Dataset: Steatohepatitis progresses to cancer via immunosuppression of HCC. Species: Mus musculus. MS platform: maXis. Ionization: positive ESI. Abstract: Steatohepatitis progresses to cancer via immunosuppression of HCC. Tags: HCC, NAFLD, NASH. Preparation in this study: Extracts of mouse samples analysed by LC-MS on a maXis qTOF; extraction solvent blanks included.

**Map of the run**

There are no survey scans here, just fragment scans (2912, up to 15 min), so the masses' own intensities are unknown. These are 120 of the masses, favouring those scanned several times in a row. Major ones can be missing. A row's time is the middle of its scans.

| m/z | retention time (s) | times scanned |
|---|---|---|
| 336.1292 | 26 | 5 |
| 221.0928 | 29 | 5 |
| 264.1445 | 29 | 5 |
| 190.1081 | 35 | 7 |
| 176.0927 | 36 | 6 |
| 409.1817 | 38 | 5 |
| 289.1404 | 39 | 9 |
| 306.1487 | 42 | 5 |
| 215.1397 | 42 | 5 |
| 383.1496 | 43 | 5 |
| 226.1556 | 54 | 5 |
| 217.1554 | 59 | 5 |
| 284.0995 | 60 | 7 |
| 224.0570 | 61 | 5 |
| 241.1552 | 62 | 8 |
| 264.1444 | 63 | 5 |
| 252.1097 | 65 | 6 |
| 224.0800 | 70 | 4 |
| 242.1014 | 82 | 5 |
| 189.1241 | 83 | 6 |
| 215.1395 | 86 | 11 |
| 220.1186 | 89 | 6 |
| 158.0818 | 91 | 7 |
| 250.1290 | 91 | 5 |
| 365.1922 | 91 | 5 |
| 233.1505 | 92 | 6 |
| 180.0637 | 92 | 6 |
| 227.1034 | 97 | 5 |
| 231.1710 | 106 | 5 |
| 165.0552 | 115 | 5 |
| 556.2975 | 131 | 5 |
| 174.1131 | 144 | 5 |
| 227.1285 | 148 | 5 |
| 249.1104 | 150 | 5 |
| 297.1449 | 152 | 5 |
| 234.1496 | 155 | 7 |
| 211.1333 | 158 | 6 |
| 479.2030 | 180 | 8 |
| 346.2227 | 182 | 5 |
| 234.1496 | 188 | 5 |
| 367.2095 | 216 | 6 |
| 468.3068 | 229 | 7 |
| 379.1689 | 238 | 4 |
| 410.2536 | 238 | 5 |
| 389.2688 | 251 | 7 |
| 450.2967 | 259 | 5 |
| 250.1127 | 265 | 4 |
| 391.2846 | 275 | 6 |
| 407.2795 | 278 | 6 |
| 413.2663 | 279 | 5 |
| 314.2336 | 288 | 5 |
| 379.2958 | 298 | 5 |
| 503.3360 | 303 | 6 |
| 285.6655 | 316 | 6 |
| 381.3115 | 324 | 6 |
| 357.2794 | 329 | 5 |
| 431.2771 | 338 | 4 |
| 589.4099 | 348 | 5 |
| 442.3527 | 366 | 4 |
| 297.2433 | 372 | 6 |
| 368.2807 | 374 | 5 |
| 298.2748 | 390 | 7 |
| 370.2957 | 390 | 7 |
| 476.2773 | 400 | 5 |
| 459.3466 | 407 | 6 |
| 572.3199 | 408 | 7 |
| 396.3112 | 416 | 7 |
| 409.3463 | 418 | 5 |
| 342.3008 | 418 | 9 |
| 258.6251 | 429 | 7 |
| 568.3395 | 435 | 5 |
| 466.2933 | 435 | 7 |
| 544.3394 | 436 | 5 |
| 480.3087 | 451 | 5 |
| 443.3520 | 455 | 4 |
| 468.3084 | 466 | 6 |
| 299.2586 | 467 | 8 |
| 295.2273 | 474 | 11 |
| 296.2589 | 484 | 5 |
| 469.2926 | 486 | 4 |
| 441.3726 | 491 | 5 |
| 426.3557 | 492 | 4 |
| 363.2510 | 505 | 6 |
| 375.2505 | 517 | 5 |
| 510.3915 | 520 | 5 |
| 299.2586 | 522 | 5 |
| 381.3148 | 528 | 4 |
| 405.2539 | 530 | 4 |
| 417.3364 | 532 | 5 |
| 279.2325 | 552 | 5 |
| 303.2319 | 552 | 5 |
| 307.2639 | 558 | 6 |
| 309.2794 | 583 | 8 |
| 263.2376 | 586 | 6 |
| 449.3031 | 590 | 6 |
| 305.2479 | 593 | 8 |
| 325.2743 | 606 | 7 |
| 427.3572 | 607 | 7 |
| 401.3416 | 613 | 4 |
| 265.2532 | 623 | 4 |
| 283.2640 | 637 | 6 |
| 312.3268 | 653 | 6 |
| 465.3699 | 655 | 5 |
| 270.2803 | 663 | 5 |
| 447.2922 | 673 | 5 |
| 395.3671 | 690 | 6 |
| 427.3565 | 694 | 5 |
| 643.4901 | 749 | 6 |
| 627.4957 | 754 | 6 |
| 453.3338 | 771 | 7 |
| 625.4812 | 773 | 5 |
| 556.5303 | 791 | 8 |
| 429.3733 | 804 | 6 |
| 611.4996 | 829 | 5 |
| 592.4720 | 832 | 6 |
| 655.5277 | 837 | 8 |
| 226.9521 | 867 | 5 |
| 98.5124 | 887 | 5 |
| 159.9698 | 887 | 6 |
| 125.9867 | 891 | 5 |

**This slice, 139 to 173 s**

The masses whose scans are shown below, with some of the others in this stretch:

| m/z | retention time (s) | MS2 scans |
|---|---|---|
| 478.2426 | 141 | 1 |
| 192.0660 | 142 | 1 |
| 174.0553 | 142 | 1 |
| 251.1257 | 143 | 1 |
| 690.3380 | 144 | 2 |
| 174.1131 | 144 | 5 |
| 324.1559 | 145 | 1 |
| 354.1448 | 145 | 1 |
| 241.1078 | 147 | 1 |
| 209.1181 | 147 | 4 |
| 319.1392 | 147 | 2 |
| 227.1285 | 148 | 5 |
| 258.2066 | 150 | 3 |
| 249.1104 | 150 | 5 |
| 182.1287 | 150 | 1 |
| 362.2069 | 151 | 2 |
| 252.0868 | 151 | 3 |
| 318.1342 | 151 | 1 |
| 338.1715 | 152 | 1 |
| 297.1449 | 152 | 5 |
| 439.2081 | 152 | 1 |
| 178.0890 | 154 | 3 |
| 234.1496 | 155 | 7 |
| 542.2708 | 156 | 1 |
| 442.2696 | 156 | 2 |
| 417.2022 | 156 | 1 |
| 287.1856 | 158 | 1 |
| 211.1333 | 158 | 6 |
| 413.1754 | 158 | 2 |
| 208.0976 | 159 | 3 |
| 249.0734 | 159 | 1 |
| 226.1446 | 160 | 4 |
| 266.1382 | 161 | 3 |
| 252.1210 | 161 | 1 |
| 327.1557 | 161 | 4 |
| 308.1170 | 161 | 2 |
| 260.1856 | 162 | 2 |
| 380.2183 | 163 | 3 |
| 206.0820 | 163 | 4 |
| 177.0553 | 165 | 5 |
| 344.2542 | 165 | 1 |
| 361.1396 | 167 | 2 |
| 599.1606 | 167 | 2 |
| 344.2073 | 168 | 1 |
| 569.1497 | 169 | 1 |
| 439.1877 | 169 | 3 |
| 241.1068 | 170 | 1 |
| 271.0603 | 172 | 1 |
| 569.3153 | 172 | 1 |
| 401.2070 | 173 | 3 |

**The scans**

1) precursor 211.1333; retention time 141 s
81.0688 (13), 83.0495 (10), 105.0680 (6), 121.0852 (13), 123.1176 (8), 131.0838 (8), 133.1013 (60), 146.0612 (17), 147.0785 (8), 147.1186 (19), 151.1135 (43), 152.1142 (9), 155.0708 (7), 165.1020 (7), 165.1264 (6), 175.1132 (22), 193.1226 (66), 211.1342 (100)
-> [M+H]+ of C12H18O3, probably Jasmonic acid, CCC=CCC1C(=O)CCC1CC(=O)O. (p = 0.77).
Peaks:
  211.1342 = C12H19O3+ (precursor)
  193.1226 = C12H17O2+
  175.1132 = C12H15O+
  165.1264 = C11H17O+
  155.0708 = C8H11O3+ (*CC1C(=O)CCC1CC(=O)O)
  133.1013 = C10H13+
  123.1176 = C9H15+
  121.0852 = C5H13O3+
  83.0495 = C5H7O+
  81.0688 = C6H9+
Possible structures for C12H18O3 [M+H]+ (probability):
  Jasmonic acid, CCC=CCC1C(=O)CCC1CC(=O)O, p=0.77
  something else, p=0.23

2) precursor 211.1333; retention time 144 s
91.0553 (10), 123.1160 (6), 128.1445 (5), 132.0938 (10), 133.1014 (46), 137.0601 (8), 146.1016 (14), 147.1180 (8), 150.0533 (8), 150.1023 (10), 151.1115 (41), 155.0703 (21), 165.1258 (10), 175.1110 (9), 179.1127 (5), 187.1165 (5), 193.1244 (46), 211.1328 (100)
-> The ion is C12H19O3+. (p = 1.00).
Peaks:
  211.1328 = C12H19O3+ (precursor)
  175.1110 = C12H15O+
  155.0703 = C8H11O3+
  151.1115 = C10H15O+
  147.1180 = C11H15+
  137.0601 = C8H9O2+
  133.1014 = C10H13+
  132.0938 = C10H12+•
  123.1160 = C9H15+
  91.0553 = C7H7+

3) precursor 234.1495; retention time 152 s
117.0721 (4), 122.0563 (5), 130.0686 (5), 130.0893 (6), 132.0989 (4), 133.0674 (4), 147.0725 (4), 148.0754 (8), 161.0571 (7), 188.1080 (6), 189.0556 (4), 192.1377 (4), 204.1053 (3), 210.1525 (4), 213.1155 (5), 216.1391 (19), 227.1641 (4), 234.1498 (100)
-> Ion formula probably C14H20NO2+.

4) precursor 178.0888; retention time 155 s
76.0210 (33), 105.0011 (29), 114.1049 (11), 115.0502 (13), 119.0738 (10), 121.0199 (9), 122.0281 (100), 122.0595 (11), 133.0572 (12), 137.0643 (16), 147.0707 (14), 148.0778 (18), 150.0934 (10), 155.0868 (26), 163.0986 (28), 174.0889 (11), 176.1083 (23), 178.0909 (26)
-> C7H16NO2S+; most likely C7H15NO2S as [M+H]+. No structure assigned. This scan alone may not settle the call. (p = 0.78).
Peaks:
  178.0909 = C7H16NO2S+ (precursor)
  137.0643 = C5H13O2S+
  122.0281 = C3H8NO2S+
  105.0011 = C3H5O2S+
  76.0210 = C2H6NS+

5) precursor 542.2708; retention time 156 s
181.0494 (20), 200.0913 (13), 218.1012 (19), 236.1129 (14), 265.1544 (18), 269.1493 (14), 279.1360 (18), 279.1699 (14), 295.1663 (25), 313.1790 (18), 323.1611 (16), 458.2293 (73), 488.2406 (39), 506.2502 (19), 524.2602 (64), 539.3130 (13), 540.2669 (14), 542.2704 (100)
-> Mass differences fit H2O to 524.2602, 2 H2O to 506.2502, 3 H2O to 488.2406. Candidate ion formulas, none certain: C28H41NNaO8+, score 0.48; C25H40N3O10+, score 0.17. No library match.

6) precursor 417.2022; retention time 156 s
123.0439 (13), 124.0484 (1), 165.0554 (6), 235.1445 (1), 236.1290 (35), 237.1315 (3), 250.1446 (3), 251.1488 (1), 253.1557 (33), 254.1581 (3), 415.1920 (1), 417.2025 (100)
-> C22H29N2O6+; most likely C22H28N2O6 as [M+H]+. No structure assigned. (p = 0.97).
Peaks:
  417.2025 = C22H29N2O6+ (precursor)
  253.1557 = C13H21N2O3+
  250.1446 = C14H20NO3+
  236.1290 = C13H18NO3+
  165.0554 = C9H9O3+
  123.0439 = C7H7O2+
Possible structures for C22H28N2O6 [M+H]+ (probability):
  O=C(CCc1ccc(O)c(O)c1)NCCCCNC(=O)CCc1ccc(O)c(O)c1 (in silico), p=0.21
  O=C(CCc1ccc(O)cc1O)NCCCCNC(=O)CCc1ccc(O)cc1O, p=0.04
  something else, p=0.75

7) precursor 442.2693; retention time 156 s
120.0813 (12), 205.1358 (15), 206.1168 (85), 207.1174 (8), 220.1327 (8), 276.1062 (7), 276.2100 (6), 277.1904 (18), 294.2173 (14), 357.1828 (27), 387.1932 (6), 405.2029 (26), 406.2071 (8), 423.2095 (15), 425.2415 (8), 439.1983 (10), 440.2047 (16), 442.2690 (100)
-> C25H36N3O4+; most likely C25H35N3O4 as [M+H]+. No structure assigned. (p = 0.81). Class: Phenols. This scan alone may not settle the call.
Peaks:
  442.2690 = C25H36N3O4+ (precursor)
  425.2415 = C25H33N2O4+
  357.1828 = C20H25N2O4+
  294.2173 = C16H28N3O2+
  277.1904 = C16H25N2O2+
  220.1327 = C13H18NO2+
  206.1168 = C12H16NO2+
  120.0813 = C8H10N+
Possible structures for C25H35N3O4 [M+H]+ (probability):
  NCCCCN(CCCNC(=O)CCc1ccc(O)cc1)C(=O)CCc1ccc(O)cc1 (in silico), p=0.10
  O=C(CCc1ccc(O)cc1)NCCCCNCCCNC(=O)CCc1ccc(O)cc1 (in silico), p=0.04
  something else, p=0.86

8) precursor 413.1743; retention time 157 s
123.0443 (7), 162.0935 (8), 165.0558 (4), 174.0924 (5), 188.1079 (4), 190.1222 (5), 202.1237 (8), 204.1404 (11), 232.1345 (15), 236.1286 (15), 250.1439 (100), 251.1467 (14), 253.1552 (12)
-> Ion formula probably C19H29N2O6S+. (p = 0.53).
Peaks:
  253.1552 = C13H21N2O3+
  250.1439 = C14H20NO3+
  236.1286 = C13H18NO3+
  232.1345 = C14H18NO2+
  204.1404 = C10H22NOS+
  202.1237 = C13H16NO+
  190.1222 = C12H16NO+
  174.0924 = C11H12NO+
  165.0558 = C9H9O3+
  123.0443 = C7H7O2+

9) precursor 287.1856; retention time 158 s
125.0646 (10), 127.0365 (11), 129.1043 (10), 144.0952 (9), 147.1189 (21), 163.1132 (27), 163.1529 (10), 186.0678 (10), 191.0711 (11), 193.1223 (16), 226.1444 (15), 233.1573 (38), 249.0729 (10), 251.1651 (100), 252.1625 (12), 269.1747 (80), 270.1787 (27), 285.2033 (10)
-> C15H27O5+; most likely C15H26O5 as [M+H]+. No structure assigned. (p = 0.83).
Peaks:
  269.1747 = C15H25O4+
  251.1651 = C15H23O3+
  193.1223 = C12H17O2+

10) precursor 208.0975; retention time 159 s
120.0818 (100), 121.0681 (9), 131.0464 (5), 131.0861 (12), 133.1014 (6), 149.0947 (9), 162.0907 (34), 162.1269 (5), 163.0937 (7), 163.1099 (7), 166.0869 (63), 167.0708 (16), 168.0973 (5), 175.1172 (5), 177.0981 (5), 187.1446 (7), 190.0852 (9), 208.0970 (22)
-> C11H14NO3+; most likely C11H13NO3 as [M+H]+. No structure assigned. (p = 0.94). Class: Carboxylic acids and derivatives.
Peaks:
  208.0970 = C11H14NO3+ (precursor)
  190.0852 = C11H12NO2+
  167.0708 = C9H11O3+
  166.0869 = C9H12NO2+
  162.0907 = C10H12NO+
  133.1014 = C10H13+
  131.0861 = C10H11+
  120.0818 = C8H10N+
Possible structures for C11H13NO3 [M+H]+ (probability):
  N-acetylphenylalanine, CC(=O)NC(Cc1ccccc1)C(=O)O, p=0.25
  something else, p=0.75

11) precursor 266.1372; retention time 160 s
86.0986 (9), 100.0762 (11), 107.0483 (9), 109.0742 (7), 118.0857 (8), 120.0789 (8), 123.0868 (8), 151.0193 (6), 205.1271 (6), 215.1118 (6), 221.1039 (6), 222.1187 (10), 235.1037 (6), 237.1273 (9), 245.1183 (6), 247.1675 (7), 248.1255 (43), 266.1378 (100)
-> The ion is C14H20NO4+. This scan alone may not settle the call.

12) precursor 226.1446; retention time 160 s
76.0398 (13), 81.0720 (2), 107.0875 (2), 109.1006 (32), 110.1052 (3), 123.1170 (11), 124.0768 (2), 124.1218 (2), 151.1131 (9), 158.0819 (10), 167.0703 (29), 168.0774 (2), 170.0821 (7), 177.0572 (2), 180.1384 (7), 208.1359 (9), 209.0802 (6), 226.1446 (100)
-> The ion is C12H20NO3+. (p = 1.00). Class: Carboxylic acids and derivatives.
Peaks:
  226.1446 = C12H20NO3+ (precursor)
  180.1384 = C11H18NO+
  170.0821 = C8H12NO3+
  167.0703 = C9H11O3+
  158.0819 = C7H12NO3+
  151.1131 = C10H15O+
  124.0768 = C7H10NO+
  123.1170 = C9H15+
  109.1006 = C8H13+
  76.0398 = C2H6NO2+

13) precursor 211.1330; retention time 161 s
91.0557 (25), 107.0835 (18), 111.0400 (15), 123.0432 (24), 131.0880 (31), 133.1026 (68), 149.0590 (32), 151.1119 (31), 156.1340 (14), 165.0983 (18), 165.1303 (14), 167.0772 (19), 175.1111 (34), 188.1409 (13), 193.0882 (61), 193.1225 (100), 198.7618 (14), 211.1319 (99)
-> The ion is C12H19O3+.

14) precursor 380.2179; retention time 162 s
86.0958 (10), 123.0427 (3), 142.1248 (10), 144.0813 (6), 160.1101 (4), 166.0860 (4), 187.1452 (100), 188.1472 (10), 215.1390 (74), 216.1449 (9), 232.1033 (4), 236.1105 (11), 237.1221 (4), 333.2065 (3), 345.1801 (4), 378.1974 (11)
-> C19H30N3O5+; most likely C19H29N3O5 as [M+H]+. No structure assigned. (p = 0.95).
Peaks:
  215.1390 = C10H19N2O3+
  187.1452 = C9H19N2O2+
  144.0813 = C10H10N+
  86.0958 = C5H12N+

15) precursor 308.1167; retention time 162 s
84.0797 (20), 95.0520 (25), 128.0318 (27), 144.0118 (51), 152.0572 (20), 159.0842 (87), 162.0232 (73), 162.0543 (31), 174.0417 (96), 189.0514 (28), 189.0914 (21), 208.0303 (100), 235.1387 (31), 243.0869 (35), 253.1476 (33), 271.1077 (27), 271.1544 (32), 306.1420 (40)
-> Low-mass fragments fit 84.0797 C5H10N+. Possible markers: 84.0797 (lysine or pipecolate immonium). Formula: undetermined. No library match.

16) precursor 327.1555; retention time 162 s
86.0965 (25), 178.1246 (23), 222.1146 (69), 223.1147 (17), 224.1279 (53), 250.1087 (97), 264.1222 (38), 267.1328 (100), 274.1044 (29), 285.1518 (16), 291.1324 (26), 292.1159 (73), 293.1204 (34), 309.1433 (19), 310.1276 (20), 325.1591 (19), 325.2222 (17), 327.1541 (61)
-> Ion formula probably C15H23N2O6+. This scan alone may not settle the call. (p = 0.78).
Peaks:
  327.1541 = C15H23N2O6+ (precursor)
  310.1276 = C15H20NO6+
  309.1433 = C15H21N2O5+
  291.1324 = C15H19N2O4+
  267.1328 = C13H19N2O4+
  264.1222 = C14H18NO4+
  250.1087 = C13H16NO4+
  224.1279 = C12H18NO3+
  86.0965 = C5H12N+

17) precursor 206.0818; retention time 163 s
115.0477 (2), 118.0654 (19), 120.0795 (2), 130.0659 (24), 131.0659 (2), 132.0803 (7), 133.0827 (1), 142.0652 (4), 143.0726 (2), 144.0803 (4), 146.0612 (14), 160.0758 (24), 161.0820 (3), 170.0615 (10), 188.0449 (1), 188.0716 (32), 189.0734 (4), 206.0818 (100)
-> Indolelactic acid, C11H11NO3, [M+H]+, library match (level 2). SMILES C(O)(Cc1c[nH]c2ccccc12)C(=O)O.
Peaks:
  206.0818 = C11H12NO3+ (precursor)
  188.0716 = C11H10NO2+
  170.0615 = C11H8NO+
  160.0758 = C10H10NO+
  146.0612 = C9H8NO+
  144.0803 = C10H10N+
  142.0652 = C10H8N+
  132.0803 = C9H10N+ (*Cc1c[nH]c2ccccc12)
  130.0659 = C9H8N+ indolylmethyl (quinolinium)
  118.0654 = C8H8N+ (*c1c[nH]c2ccccc12)

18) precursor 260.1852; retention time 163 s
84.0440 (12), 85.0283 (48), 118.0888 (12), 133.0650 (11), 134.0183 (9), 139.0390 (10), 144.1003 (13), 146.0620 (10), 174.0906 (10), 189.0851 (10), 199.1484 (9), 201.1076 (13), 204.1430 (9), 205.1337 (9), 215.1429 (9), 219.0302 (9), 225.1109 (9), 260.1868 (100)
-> Ion formula probably C13H26NO4+.

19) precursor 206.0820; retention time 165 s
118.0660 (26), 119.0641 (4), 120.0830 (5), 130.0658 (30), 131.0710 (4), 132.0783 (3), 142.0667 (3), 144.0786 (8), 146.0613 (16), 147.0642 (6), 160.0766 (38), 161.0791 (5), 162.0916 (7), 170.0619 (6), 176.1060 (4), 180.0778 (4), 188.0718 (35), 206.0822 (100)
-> Tentative: Indolelactic acid (C11H11NO3, [M+H]+), O=C(O)C(O)Cc1c[nH]c2ccccc12, or a close isomer.
Peaks:
  206.0822 = C11H12NO3+ (precursor)
  188.0718 = C11H10NO2+
  160.0766 = C10H10NO+
  146.0613 = C9H8NO+
  130.0658 = C9H8N+
  118.0660 = C8H8N+

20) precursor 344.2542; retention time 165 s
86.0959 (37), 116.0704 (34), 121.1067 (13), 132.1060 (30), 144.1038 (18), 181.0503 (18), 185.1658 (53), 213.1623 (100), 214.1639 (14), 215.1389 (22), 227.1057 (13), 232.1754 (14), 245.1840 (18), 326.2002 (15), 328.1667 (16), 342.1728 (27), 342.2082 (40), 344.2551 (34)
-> Ion formula probably C17H34N3O4+.

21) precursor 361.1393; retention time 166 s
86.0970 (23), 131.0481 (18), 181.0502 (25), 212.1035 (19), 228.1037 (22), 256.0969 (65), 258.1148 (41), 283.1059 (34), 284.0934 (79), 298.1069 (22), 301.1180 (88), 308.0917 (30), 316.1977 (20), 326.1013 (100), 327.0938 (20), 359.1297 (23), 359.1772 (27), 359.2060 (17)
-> Ion formula probably C18H21N2O6+. This scan alone may not settle the call. (p = 0.81).
Peaks:
  326.1013 = C18H16NO5+
  308.0917 = C18H14NO4+
  301.1180 = C16H17N2O4+
  298.1069 = C17H16NO4+
  284.0934 = C16H14NO4+
  258.1148 = C15H16NO3+
  256.0969 = C15H14NO3+
  228.1037 = C14H14NO2+
  212.1035 = C11H16O4+•
  181.0502 = C9H9O4+
  131.0481 = C9H7O+
  86.0970 = C5H12N+

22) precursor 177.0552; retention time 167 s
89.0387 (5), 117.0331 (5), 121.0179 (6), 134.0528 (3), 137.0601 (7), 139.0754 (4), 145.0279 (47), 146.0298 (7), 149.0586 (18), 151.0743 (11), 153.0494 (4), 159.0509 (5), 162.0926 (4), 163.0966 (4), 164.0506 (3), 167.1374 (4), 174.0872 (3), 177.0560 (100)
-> C10H9O3+; most likely C10H8O3 as [M+H]+. No structure assigned. (p = 0.92).
Peaks:
  177.0560 = C10H9O3+ (precursor)
  145.0279 = C9H5O2+
  117.0331 = C8H5O+
  89.0387 = C7H5+

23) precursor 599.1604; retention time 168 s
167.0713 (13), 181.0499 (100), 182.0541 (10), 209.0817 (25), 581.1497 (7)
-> Ion formula probably C26H31O16+. (p = 0.68).
Peaks:
  581.1497 = C26H29O15+
  209.0817 = C11H13O4+
  181.0499 = C9H9O4+
  167.0713 = C9H11O3+

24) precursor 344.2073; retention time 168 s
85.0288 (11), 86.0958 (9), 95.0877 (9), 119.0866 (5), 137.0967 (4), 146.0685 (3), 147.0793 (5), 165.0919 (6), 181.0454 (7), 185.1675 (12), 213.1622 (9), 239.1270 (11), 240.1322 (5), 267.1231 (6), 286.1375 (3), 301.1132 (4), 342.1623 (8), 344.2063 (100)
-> Ion formula probably C17H30NO6+. This spectrum alone may not be enough to confirm it.

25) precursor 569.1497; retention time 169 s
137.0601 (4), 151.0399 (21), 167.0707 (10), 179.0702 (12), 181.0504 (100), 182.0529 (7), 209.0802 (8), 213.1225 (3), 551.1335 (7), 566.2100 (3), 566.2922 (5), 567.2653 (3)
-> C25H29O15+; most likely C25H28O15 as [M+H]+. No structure assigned. (p = 0.81).
Peaks:
  209.0802 = C11H13O4+
  181.0504 = C9H9O4+
  179.0702 = C10H11O3+
  167.0707 = C9H11O3+
  151.0399 = C8H7O3+
  137.0601 = C8H9O2+
Possible structures for C25H28O15 [M+H]+ (probability):
  Tarenninoside A, COc1cc(C(=O)OCC2OC(OC3OC=C(C(=O)O)C4CC=C(C(=O)O)C34)C(O)C(O)C2O)cc(OC)c1O, p=0.10
  something else, p=0.90

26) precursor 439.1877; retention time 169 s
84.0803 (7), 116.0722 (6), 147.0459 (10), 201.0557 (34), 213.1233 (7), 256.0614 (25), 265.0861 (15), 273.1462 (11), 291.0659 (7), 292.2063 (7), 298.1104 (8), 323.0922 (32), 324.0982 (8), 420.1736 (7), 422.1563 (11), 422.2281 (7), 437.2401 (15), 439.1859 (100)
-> C24H27N2O6+; most likely C24H26N2O6 as [M+H]+. No structure assigned. This scan alone may not settle the call. (p = 0.70).
Peaks:
  439.1859 = C24H27N2O6+ (precursor)
  323.0922 = C19H15O5+
  292.2063 = C21H26N+
  291.0659 = C18H11O4+
  273.1462 = C12H21N2O5+
  265.0861 = C17H13O3+
  256.0614 = C14H10NO4+
  213.1233 = C10H17N2O3+
  201.0557 = C12H9O3+
  84.0803 = C5H10N+

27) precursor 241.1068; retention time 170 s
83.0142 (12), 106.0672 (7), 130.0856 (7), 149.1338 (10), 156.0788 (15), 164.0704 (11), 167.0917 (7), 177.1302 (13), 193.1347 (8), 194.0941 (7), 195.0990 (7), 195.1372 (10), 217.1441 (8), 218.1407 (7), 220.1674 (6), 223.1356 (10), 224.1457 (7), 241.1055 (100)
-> Ion formula probably C12H17O5+.

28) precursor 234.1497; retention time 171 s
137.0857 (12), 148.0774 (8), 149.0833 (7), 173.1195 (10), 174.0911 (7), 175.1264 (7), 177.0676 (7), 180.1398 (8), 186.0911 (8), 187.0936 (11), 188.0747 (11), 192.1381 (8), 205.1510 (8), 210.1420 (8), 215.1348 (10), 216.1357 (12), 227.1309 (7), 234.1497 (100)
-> Ion formula probably C14H20NO2+.

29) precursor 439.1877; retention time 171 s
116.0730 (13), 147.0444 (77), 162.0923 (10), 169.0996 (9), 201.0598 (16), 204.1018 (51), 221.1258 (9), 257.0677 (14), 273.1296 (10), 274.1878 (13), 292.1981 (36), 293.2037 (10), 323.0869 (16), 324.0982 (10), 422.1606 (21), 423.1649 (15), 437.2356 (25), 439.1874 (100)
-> Ion formula probably C24H27N2O6+. This scan alone may not settle the call. (p = 0.74).
Peaks:
  439.1874 = C24H27N2O6+ (precursor)
  423.1649 = C24H25NO6+•
  422.1606 = C24H24NO6+
  324.0982 = C19H16O5+•
  273.1296 = C20H17O+
  257.0677 = C14H11NO4+•
  204.1018 = C12H14NO2+
  162.0923 = C10H12NO+
  147.0444 = C9H7O2+

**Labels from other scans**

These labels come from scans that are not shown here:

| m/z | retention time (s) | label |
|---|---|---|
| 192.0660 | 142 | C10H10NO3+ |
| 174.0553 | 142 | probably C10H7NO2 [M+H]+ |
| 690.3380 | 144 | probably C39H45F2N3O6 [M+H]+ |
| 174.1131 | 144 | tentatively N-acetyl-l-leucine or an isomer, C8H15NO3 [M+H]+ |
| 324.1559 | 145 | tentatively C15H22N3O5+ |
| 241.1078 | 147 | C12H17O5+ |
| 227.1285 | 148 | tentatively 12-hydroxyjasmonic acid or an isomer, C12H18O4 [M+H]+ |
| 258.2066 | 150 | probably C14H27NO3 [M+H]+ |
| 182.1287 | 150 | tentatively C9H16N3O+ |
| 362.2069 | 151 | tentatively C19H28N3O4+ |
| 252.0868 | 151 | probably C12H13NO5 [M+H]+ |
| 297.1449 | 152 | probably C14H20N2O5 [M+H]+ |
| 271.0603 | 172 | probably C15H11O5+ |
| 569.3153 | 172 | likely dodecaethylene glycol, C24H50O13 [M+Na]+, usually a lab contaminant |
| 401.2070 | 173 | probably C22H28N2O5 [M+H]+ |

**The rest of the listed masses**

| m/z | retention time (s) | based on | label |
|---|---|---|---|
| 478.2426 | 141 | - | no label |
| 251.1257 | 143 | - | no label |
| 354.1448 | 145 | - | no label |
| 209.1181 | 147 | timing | probably [M+H-H2O]+ of the molecule that gives 227.1285 (tentatively 12-hydroxyjasmonic acid or an isomer) |
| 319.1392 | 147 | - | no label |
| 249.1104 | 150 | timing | probably [M+Na]+ of the molecule that gives 227.1285 (tentatively 12-hydroxyjasmonic acid or an isomer) |
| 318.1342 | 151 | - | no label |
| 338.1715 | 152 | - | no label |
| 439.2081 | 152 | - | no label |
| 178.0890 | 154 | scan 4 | probably C7H15NO2S [M+H]+ |
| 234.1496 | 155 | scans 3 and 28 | tentatively C14H20NO2+ |
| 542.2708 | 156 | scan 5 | no label |
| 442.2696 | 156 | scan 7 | probably C25H35N3O4 [M+H]+ |
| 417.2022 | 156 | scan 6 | probably C22H28N2O6 [M+H]+ |
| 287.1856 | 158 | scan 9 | probably C15H26O5 [M+H]+ |
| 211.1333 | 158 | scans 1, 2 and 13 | likely Jasmonic acid, C12H18O3 [M+H]+ |
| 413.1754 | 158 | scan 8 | tentatively C19H29N2O6S+ |
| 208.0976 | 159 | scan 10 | probably C11H13NO3 [M+H]+ |
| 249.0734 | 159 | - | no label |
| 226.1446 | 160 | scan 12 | C12H20NO3+ |
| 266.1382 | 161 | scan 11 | probably C14H20NO4+ |
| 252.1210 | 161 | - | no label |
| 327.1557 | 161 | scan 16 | tentatively C15H23N2O6+ |
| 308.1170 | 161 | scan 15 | no label |
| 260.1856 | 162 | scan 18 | tentatively C13H26NO4+ |
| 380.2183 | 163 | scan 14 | probably C19H29N3O5 [M+H]+ |
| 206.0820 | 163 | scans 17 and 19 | putatively Indolelactic acid, C11H11NO3 [M+H]+ |
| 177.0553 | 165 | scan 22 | probably C10H8O3 [M+H]+ |
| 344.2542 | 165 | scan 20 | tentatively C17H34N3O4+ |
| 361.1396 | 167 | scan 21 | tentatively C18H21N2O6+ |
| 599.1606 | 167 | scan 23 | tentatively C26H31O16+ |
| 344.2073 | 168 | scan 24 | tentatively C17H30NO6+ |
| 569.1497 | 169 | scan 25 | probably C25H28O15 [M+H]+ |
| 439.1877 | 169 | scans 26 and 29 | probably C24H26N2O6 [M+H]+ |
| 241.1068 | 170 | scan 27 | tentatively C12H17O5+ |

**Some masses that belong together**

- At 148 s, 3 masses probably come from one molecule, tentatively 12-hydroxyjasmonic acid or an isomer (C12H18O4): 227.1285 [M+H]+, 249.1104 [M+Na]+ and 209.1181 [M+H-H2O]+.